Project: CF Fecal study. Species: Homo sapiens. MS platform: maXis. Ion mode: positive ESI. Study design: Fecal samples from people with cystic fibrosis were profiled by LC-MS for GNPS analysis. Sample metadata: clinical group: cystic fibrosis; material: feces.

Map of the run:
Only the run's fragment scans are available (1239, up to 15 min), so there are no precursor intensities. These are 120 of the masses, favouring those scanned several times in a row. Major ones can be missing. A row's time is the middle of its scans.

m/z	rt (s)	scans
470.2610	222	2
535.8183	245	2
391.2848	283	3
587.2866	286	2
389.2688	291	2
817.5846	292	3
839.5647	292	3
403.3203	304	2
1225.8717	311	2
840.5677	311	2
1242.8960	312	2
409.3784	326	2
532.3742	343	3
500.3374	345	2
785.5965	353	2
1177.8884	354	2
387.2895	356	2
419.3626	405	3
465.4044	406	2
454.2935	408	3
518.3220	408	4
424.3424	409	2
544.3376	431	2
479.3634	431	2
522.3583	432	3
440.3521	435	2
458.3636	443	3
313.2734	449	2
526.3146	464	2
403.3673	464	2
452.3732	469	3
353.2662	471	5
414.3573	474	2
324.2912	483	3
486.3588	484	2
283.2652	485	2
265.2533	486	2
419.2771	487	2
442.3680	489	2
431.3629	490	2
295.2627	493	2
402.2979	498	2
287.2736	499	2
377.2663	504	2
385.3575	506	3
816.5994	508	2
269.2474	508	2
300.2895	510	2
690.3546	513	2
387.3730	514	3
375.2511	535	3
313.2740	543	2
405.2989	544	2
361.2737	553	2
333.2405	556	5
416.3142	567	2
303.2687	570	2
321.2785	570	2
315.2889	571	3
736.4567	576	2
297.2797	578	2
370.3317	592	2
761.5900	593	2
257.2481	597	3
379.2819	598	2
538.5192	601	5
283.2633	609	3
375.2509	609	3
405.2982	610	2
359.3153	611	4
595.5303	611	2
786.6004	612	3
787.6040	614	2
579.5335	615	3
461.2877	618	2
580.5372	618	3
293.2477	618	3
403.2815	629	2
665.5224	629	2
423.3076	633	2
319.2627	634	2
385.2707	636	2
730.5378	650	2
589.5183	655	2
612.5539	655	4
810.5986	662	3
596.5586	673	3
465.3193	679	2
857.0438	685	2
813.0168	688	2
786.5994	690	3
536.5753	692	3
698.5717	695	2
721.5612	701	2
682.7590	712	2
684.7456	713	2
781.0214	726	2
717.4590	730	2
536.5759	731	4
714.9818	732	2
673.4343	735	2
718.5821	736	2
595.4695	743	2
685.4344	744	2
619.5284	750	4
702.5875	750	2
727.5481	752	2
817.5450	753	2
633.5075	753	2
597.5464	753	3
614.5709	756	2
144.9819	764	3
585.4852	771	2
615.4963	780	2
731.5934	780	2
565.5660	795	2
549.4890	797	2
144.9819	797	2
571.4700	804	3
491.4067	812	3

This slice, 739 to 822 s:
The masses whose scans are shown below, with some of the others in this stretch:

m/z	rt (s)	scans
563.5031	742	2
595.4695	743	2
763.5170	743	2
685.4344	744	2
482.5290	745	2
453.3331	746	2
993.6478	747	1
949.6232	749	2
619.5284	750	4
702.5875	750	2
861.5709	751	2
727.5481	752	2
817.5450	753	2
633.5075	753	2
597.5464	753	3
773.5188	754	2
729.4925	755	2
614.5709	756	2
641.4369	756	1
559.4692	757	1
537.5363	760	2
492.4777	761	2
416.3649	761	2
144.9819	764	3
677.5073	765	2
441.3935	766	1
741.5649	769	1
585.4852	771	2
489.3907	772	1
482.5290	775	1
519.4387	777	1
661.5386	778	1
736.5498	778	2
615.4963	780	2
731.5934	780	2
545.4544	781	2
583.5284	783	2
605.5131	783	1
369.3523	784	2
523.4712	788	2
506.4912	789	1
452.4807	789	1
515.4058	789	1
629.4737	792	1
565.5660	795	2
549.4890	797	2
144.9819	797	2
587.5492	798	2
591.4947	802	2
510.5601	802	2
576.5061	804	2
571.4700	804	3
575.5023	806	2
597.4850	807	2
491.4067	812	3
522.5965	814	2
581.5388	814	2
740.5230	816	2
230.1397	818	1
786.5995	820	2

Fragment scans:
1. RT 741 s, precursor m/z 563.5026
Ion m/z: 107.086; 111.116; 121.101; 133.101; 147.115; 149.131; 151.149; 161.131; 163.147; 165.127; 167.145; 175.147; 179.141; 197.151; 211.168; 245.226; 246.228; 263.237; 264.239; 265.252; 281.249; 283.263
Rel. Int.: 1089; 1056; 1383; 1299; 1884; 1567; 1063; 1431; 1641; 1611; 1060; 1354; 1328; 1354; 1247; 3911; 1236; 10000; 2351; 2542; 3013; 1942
Ion formula C36H67O4+; adduct and structure open. Class: Fatty Acyls.
Peak assignments:
107.086 C8H11+
111.116 C8H15+
121.101 C9H13+
133.101 C10H13+
149.131 C11H17+
151.149 C11H19+
165.127 C11H17O+
175.147 C13H19+
211.168 C13H23O2+
245.226 C18H29+
263.237 C18H31O+
265.252 C18H33O+
283.263 C18H35O2+

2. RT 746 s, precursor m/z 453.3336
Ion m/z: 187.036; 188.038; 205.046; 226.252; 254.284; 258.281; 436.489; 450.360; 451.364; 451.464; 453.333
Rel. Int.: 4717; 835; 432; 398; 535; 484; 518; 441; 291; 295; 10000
Ion formula C28H46NaO3+; adduct and structure open. Another ion of the same compound would help confirm this.
Peak assignments:
187.036 C9H8NaO3+
453.333 C28H46NaO3+ (precursor)

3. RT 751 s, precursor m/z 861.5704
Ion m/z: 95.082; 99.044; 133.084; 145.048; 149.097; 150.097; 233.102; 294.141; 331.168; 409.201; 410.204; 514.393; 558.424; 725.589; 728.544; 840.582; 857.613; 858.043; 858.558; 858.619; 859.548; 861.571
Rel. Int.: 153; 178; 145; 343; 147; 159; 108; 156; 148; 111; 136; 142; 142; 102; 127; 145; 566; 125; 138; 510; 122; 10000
Low-mass fragments fit 149.097 C10H13O+, 99.044 C5H7O2+.

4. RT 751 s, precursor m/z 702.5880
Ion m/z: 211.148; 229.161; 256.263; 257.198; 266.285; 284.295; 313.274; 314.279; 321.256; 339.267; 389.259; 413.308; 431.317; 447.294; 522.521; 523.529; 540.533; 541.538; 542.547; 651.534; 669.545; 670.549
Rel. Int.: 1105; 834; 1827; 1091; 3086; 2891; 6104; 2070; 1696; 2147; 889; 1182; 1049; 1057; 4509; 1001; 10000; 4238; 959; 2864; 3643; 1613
Likely the lipid HexCer 34:0;O2 (C40H79NO8, [M+H]+).
Peak assignments:
211.148 C16H19+
256.263 C16H34NO+
266.285 C18H36N+
284.295 C18H38NO+
313.274 C19H37O3+
321.256 C24H33+
339.267 C24H35O+
447.294 C23H43O8+
522.521 C34H68NO2+ loss of C6H12O6
540.533 C34H70NO3+ loss of C6H10O5
542.547 C34H72NO3+ loss of C6H8O5

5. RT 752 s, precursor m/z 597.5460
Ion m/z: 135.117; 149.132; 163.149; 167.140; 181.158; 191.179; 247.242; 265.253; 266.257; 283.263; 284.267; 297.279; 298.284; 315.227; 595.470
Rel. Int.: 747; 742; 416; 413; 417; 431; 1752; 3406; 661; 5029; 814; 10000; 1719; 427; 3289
C37H73O5+; most likely C37H72O5 as [M+H]+. No structure assigned. Class: Fatty Acyls.
Candidates for C37H72O5 [M+H]+, with the chance of each:
0.10 (18-methoxy-18-oxooctadecan-7-yl) 12-hydroxyoctadecanoate, CCCCCCC(O)CCCCCCCCCCC(=O)OC(CCCCCC)CCCCCCCCCCC(=O)OC
0.03 CCCCCCCCC(CCCCCCCCC(=O)OC)OC(=O)CCCCCCCCCCC(O)CCCCCC (in silico)
0.87 other
Peak assignments:
135.117 C10H15+
149.132 C11H17+
163.149 C12H19+
181.158 C12H21O+
191.179 C14H23+
247.242 C18H31+
265.253 C18H33O+
283.263 C18H35O2+
297.279 C19H37O2+

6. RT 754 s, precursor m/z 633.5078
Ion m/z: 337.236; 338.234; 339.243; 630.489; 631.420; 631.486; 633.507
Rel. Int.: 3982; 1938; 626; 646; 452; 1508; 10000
Tentative composition C37H70NaO6+. A better scan would help confirm this.

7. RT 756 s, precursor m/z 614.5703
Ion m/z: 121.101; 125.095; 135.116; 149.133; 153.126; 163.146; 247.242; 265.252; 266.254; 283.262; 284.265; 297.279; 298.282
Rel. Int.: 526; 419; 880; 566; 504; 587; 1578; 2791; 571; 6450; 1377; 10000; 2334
Comes out with scan 5, and the two masses fit one molecule, C37H72O5, as [M+H]+ there and [M+NH4]+ here. [M+NH4]+ of C37H72O5; a weak lead is (18-methoxy-18-oxooctadecan-7-yl) 12-hydroxyoctadecanoate, CCCCCCC(O)CCCCCCCCCCC(=O)OC(CCCCCC)CCCCCCCCCCC(=O)OC or something close to it. Class: Fatty Acyls.
Candidates for C37H72O5 [M+NH4]+, with the chance of each:
0.18 (18-methoxy-18-oxooctadecan-7-yl) 12-hydroxyoctadecanoate, CCCCCCC(O)CCCCCCCCCCC(=O)OC(CCCCCC)CCCCCCCCCCC(=O)OC
0.82 other
Peak assignments:
121.101 C9H13+
125.095 C8H13O+
135.116 C10H15+
149.133 C11H17+
153.126 C10H17O+
247.242 C18H31+
265.252 C18H33O+
283.262 C18H35O2+
297.279 C19H37O2+

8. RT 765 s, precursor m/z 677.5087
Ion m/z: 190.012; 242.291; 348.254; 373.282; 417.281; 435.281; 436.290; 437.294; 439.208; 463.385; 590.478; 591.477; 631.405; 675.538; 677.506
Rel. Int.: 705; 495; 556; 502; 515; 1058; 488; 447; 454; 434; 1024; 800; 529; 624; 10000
C37H70N2NaO7+; most likely C37H70N2O7 as [M+Na]+. No structure assigned. Class: Carboxylic acids and derivatives. A better scan would help confirm this.
Candidates for C37H70N2O7 [M+Na]+, with the chance of each:
0.43 CC(C)CCCCCCCCCCCC(=O)OC(CCCCCCCCCCCC(C)C)CC(=O)NCC(=O)NC(CO)C(=O)O
0.06 NAGlySer 15:0/17:0, CCCCCCCCCCCCCCC(=O)OC(CCCCCCCC)CCCCCCCC(=O)NCC(=O)NC(CO)C(=O)O
0.04 CCCC(C)CCCCCCCCCC(CC(=O)NCC(=O)NC(CO)C(=O)O)OC(=O)CCCCCCCCCCCC(C)C
0.47 other
Peak assignments:
348.254 C21H34NO3+
373.282 C21H38N2NaO2+
417.281 C20H42NaO7+
435.281 C22H40N2NaO5+
463.385 C26H52N2NaO3+
677.506 C37H70N2NaO7+ (precursor)

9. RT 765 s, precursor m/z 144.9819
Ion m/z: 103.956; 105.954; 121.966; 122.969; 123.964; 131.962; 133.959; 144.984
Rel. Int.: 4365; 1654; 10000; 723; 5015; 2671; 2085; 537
Likely inorganic or metal-containing ion.

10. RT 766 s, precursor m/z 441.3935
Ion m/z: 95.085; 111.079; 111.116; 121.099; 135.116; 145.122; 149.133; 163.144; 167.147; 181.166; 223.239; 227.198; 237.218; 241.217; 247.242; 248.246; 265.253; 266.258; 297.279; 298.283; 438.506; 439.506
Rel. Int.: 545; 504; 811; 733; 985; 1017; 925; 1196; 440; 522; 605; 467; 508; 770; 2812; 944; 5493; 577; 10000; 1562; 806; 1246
C27H53O4+; most likely C27H52O4 as [M+H]+. No structure assigned.
Peak assignments:
95.085 C7H11+
111.079 C7H11O+
111.116 C8H15+
135.116 C10H15+
145.122 C8H17O2+
149.133 C11H17+
241.217 C15H29O2+
265.253 C18H33O+ loss of C9H20O3
297.279 C19H37O2+ loss of C8H16O2

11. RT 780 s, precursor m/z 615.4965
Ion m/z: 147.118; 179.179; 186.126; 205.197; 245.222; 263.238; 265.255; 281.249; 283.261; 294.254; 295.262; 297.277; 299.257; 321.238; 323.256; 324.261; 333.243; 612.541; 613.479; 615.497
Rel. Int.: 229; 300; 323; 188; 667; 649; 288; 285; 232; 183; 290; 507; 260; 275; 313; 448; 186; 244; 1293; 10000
Tentative composition C39H67O5+. A better scan would help confirm this.

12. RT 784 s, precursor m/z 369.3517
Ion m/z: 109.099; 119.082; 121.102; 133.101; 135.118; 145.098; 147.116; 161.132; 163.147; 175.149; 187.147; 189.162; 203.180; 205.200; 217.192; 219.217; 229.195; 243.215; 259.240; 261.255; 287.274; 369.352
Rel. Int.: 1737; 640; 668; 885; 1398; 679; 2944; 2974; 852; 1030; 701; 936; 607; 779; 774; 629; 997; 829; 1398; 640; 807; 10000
[M+H-H2O]+ of C27H46O; best candidate, uncertain: Cholesterol, CC(C)CCCC(C)C1CCC2C3CC=C4CC(O)CCC4(C)C3CCC12C. Class: Steroids and steroid derivatives.
Candidates for C27H46O [M+H-H2O]+, with the chance of each:
0.58 Cholesterol, CC(C)CCCC(C)C1CCC2C3CC=C4CC(O)CCC4(C)C3CCC12C
0.42 other
Peak assignments:
121.102 C9H13+
133.101 C10H13+
135.118 C10H15+
147.116 C11H15+
161.132 C12H17+
163.147 C12H19+
175.149 C13H19+ loss of C14H26
203.180 C15H23+ loss of C12H22
229.195 C17H25+ loss of C10H20
259.240 C19H31+ loss of C8H14
287.274 C21H35+ loss of C6H10
369.352 C27H45+ (precursor)

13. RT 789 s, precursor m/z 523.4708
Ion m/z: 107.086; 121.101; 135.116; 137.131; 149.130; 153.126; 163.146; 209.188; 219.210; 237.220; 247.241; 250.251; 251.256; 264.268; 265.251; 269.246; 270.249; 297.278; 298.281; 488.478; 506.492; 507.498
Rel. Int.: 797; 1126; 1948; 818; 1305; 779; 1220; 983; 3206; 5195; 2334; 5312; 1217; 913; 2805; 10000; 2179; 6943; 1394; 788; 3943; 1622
Ion formula C33H63O4+; adduct and structure open. Class: Fatty Acyls.
Peak assignments:
107.086 C8H11+
121.101 C9H13+
135.116 C10H15+
153.126 C10H17O+
219.210 C16H27+
237.220 C16H29O+
247.241 C18H31+
265.251 C18H33O+
269.246 C17H33O2+
297.278 C19H37O2+

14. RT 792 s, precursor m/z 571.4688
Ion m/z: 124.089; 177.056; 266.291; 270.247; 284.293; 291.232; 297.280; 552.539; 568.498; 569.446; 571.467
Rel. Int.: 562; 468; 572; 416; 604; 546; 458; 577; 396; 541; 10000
Ion formula C35H64NaO4+; adduct and structure open. Another ion of the same compound would help confirm this.

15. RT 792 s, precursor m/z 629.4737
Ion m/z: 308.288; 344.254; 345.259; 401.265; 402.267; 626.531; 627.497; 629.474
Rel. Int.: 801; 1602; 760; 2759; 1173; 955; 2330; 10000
Tentative composition C37H66NaO6+.

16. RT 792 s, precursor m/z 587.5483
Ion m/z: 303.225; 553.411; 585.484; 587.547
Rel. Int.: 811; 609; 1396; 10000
Tentative composition C36H72N2NaO2+. Another ion of the same compound would help confirm this.

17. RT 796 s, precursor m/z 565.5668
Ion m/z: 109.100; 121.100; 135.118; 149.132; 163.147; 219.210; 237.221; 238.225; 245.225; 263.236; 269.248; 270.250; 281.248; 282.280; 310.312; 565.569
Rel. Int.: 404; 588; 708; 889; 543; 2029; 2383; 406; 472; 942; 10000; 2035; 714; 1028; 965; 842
[M+H]+ of C36H72N2O2; a weak lead is N-[2-(hexadecanoylamino)ethyl]octadecanamide, CCCCCCCCCCCCCCCCCC(=O)NCCNC(=O)CCCCCCCCCCCCCCC or something close to it. A better scan would help confirm this.
Peak assignments:
149.132 C11H17+
163.147 C12H19+
219.210 C16H27+
237.221 C16H29O+
245.225 C18H29+
263.236 C18H31O+
269.248 C17H33O2+
281.248 C18H33O2+
282.280 C18H36NO+
310.312 C20H40NO+
565.569 C36H73N2O2+ (precursor)

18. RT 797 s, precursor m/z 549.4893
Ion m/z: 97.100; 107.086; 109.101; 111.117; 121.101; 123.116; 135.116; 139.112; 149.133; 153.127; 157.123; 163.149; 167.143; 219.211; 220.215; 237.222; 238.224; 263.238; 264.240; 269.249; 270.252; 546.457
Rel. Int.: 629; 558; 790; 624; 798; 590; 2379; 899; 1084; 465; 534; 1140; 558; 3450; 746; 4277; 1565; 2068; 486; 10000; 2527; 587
Ion formula C35H65O4+; adduct and structure open. Class: Fatty Acyls.
Peak assignments:
97.100 C7H13+
109.101 C8H13+
111.117 C8H15+
121.101 C9H13+
123.116 C9H15+
135.116 C10H15+
139.112 C9H15O+
149.133 C11H17+
153.127 C10H17O+
163.149 C12H19+
167.143 C11H19O+
219.211 C16H27+
237.222 C16H29O+
263.238 C18H31O+
269.249 C17H33O2+

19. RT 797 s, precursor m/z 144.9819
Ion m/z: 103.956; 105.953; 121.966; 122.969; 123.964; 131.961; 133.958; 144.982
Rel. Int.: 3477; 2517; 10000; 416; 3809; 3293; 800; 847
Likely inorganic or metal-containing ion.

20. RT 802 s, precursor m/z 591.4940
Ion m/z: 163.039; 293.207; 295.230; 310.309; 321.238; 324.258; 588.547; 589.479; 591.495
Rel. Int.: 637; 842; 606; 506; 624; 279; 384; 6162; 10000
Ion formula C35H68NaO5+; adduct and structure open. A better scan would help confirm this.

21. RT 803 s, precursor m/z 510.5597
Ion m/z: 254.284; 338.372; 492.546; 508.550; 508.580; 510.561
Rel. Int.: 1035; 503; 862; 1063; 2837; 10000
Tentative composition C34H72NO+. A better scan would help confirm this.

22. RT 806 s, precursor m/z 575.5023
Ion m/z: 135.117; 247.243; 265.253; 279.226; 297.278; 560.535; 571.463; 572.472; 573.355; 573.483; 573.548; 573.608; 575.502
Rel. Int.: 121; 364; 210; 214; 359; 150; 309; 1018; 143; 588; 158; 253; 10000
Tentative composition C35H68NaO4+. A better scan would help confirm this.

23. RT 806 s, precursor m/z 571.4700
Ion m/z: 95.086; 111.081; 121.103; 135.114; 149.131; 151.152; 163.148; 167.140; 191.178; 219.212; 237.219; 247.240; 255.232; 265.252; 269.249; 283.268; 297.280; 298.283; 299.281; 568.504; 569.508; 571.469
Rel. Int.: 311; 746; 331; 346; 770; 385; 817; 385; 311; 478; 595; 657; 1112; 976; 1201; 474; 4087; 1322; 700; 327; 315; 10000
Low-mass fragments fit 163.148 C12H19+, 111.081 C7H11O+, 95.086 C7H11+.

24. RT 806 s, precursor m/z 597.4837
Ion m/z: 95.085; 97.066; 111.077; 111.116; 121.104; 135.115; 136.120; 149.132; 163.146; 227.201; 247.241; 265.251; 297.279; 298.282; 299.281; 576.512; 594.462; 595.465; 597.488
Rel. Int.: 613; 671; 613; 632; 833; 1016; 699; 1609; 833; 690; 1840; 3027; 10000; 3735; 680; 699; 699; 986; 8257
Low-mass fragments fit 149.132 C11H17+, 95.085 C7H11+.

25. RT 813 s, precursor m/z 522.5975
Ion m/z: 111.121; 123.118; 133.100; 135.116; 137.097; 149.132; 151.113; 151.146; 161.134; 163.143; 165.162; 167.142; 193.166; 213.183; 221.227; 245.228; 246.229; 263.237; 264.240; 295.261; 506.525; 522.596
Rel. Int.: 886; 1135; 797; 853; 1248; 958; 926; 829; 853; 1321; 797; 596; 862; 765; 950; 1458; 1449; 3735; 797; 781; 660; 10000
Tentative composition C36H76N+.

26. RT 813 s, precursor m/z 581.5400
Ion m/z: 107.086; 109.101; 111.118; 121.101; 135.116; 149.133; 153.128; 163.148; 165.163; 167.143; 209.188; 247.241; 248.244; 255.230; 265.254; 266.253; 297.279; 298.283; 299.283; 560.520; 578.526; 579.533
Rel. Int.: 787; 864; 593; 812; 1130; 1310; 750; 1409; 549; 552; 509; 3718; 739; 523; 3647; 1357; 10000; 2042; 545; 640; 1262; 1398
Low-mass fragments fit 165.163 C12H21+, 163.148 C12H19+, 153.128 C10H17O+, 149.133 C11H17+, 135.116 C10H15+, 121.101 C9H13+, 109.101 C8H13+, 107.086 C8H11+.

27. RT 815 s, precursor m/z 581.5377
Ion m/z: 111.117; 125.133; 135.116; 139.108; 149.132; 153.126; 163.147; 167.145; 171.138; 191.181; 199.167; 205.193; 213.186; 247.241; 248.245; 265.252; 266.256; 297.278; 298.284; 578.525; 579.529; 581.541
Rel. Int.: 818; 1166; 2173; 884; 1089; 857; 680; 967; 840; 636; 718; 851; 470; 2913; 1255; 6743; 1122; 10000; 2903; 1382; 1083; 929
Low-mass fragments fit 149.132 C11H17+, 125.133 C9H17+, 111.117 C8H15+.

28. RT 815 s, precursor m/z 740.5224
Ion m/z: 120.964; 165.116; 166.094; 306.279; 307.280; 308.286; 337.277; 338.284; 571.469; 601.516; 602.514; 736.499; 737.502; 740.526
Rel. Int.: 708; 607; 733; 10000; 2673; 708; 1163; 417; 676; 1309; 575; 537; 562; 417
LNAPE 18:2/N-18:2, CCCCCC=CCC=CCCCCCCCC(=O)NCCOP(=O)(O)OCC(O)COC(=O)CCCCCCCC=CCC=CCCCCC or a close isomer (C41H74NO8P, [M+H]+). Class: Glycerophospholipids.
Candidates for C41H74NO8P [M+H]+, with the chance of each:
0.35 LNAPE 18:2/N-18:2, CCCCCC=CCC=CCCCCCCCC(=O)NCCOP(=O)(O)OCC(O)COC(=O)CCCCCCCC=CCC=CCCCCC
0.65 other
Peak assignments:
306.279 C20H36NO+
337.277 C24H35N+•
338.284 C24H36N+
571.469 C37H63O4+ loss of C4H12NO4P
601.516 C39H69O4+ loss of C2H6NO4P
602.514 C38H68NO4+ loss of C3H7O4P

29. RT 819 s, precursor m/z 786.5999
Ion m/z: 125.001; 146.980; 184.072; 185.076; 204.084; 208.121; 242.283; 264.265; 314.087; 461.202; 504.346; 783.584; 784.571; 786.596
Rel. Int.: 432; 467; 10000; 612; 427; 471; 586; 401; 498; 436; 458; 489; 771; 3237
Ion formula C44H85NO8P+; adduct and structure open. A better scan would help confirm this.
Peak assignments:
184.072 C5H15NO4P+
242.283 C16H36N+
504.346 C26H51NO6P+
786.596 C44H85NO8P+ (precursor)

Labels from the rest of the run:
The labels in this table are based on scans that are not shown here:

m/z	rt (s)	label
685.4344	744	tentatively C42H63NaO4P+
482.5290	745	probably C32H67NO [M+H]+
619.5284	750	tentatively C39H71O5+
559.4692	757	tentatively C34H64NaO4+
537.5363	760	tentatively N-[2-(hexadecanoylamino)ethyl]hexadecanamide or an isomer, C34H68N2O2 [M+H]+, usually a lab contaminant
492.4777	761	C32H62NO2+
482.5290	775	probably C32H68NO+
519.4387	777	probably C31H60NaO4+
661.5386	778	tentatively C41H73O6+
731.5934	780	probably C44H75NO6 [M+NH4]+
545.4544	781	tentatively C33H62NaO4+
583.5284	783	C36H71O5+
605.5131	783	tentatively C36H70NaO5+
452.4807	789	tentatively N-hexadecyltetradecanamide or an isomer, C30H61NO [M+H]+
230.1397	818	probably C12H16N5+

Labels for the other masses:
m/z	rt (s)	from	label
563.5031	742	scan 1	C36H67O4+
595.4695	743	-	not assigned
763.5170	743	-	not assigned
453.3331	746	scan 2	probably C28H46NaO3+
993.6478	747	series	likely an ethoxylated polymer, one of a series 44.026 Da apart in neutral mass
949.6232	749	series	likely an ethoxylated polymer, one of a series 44.026 Da apart in neutral mass
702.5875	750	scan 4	likely HexCer 34:0;O2, C40H79NO8 [M+H]+
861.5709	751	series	likely an ethoxylated polymer, one of a series 44.026 Da apart in neutral mass
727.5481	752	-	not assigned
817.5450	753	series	likely an ethoxylated polymer, one of a series 44.026 Da apart in neutral mass
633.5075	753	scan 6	tentatively C37H70NaO6+
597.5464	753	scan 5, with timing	probably [M+H]+ of the molecule that gives 614.5709 (C37H72O5)
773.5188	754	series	likely an ethoxylated polymer, one of a series 44.026 Da apart in neutral mass
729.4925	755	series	likely an ethoxylated polymer, one of a series 44.026 Da apart in neutral mass
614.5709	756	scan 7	tentatively (18-methoxy-18-oxooctadecan-7-yl) 12-hydroxyoctadecanoate or an isomer, C37H72O5 [M+NH4]+
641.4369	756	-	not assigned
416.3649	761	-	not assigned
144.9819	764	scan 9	probably an inorganic or metal-containing ion
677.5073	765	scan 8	probably C37H70N2O7 [M+Na]+
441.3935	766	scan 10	probably C27H52O4 [M+H]+
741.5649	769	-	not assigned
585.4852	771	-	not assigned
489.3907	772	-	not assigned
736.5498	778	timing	probably [M+Na]+ of the molecule that gives 731.5934 (C44H75NO6)
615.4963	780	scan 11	tentatively C39H67O5+
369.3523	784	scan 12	tentatively Cholesterol, C27H46O [M+H-H2O]+
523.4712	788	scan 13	C33H63O4+
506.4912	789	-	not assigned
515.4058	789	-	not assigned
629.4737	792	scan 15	tentatively C37H66NaO6+
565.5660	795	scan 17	tentatively N-[2-(hexadecanoylamino)ethyl]octadecanamide or an isomer, C36H72N2O2 [M+H]+, usually a lab contaminant
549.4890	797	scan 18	C35H65O4+
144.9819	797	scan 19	probably an inorganic or metal-containing ion
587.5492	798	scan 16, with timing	probably [M+Na]+ of the molecule that gives 565.5660 (tentatively N-[2-(hexadecanoylamino)ethyl]octadecanamide or an isomer), usually a lab contaminant
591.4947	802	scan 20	probably C35H68NaO5+
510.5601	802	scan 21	tentatively C34H72NO+
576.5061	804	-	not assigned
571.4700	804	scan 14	probably C35H64NaO4+
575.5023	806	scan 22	tentatively C35H68NaO4+
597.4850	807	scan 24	not assigned
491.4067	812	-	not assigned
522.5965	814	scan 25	tentatively C36H76N+
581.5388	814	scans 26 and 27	not assigned
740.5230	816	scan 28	LNAPE 18:2/N-18:2 or an isomer, C41H74NO8P [M+H]+
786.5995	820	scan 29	probably C44H85NO8P+

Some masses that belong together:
- At 756 s, 2 masses probably come from one molecule, tentatively (18-methoxy-18-oxooctadecan-7-yl) 12-hydroxyoctadecanoate or an isomer (C37H72O5): 614.5709 [M+NH4]+ and 597.5464 [M+H]+.
- At 780 s, 2 masses probably come from one molecule, C44H75NO6: 731.5934 [M+NH4]+ and 736.5498 [M+Na]+.
- At 795 s, 2 masses probably come from one molecule, tentatively N-[2-(hexadecanoylamino)ethyl]octadecanamide or an isomer (C36H72N2O2), usually a lab contaminant: 565.5660 [M+H]+ and 587.5492 [M+Na]+.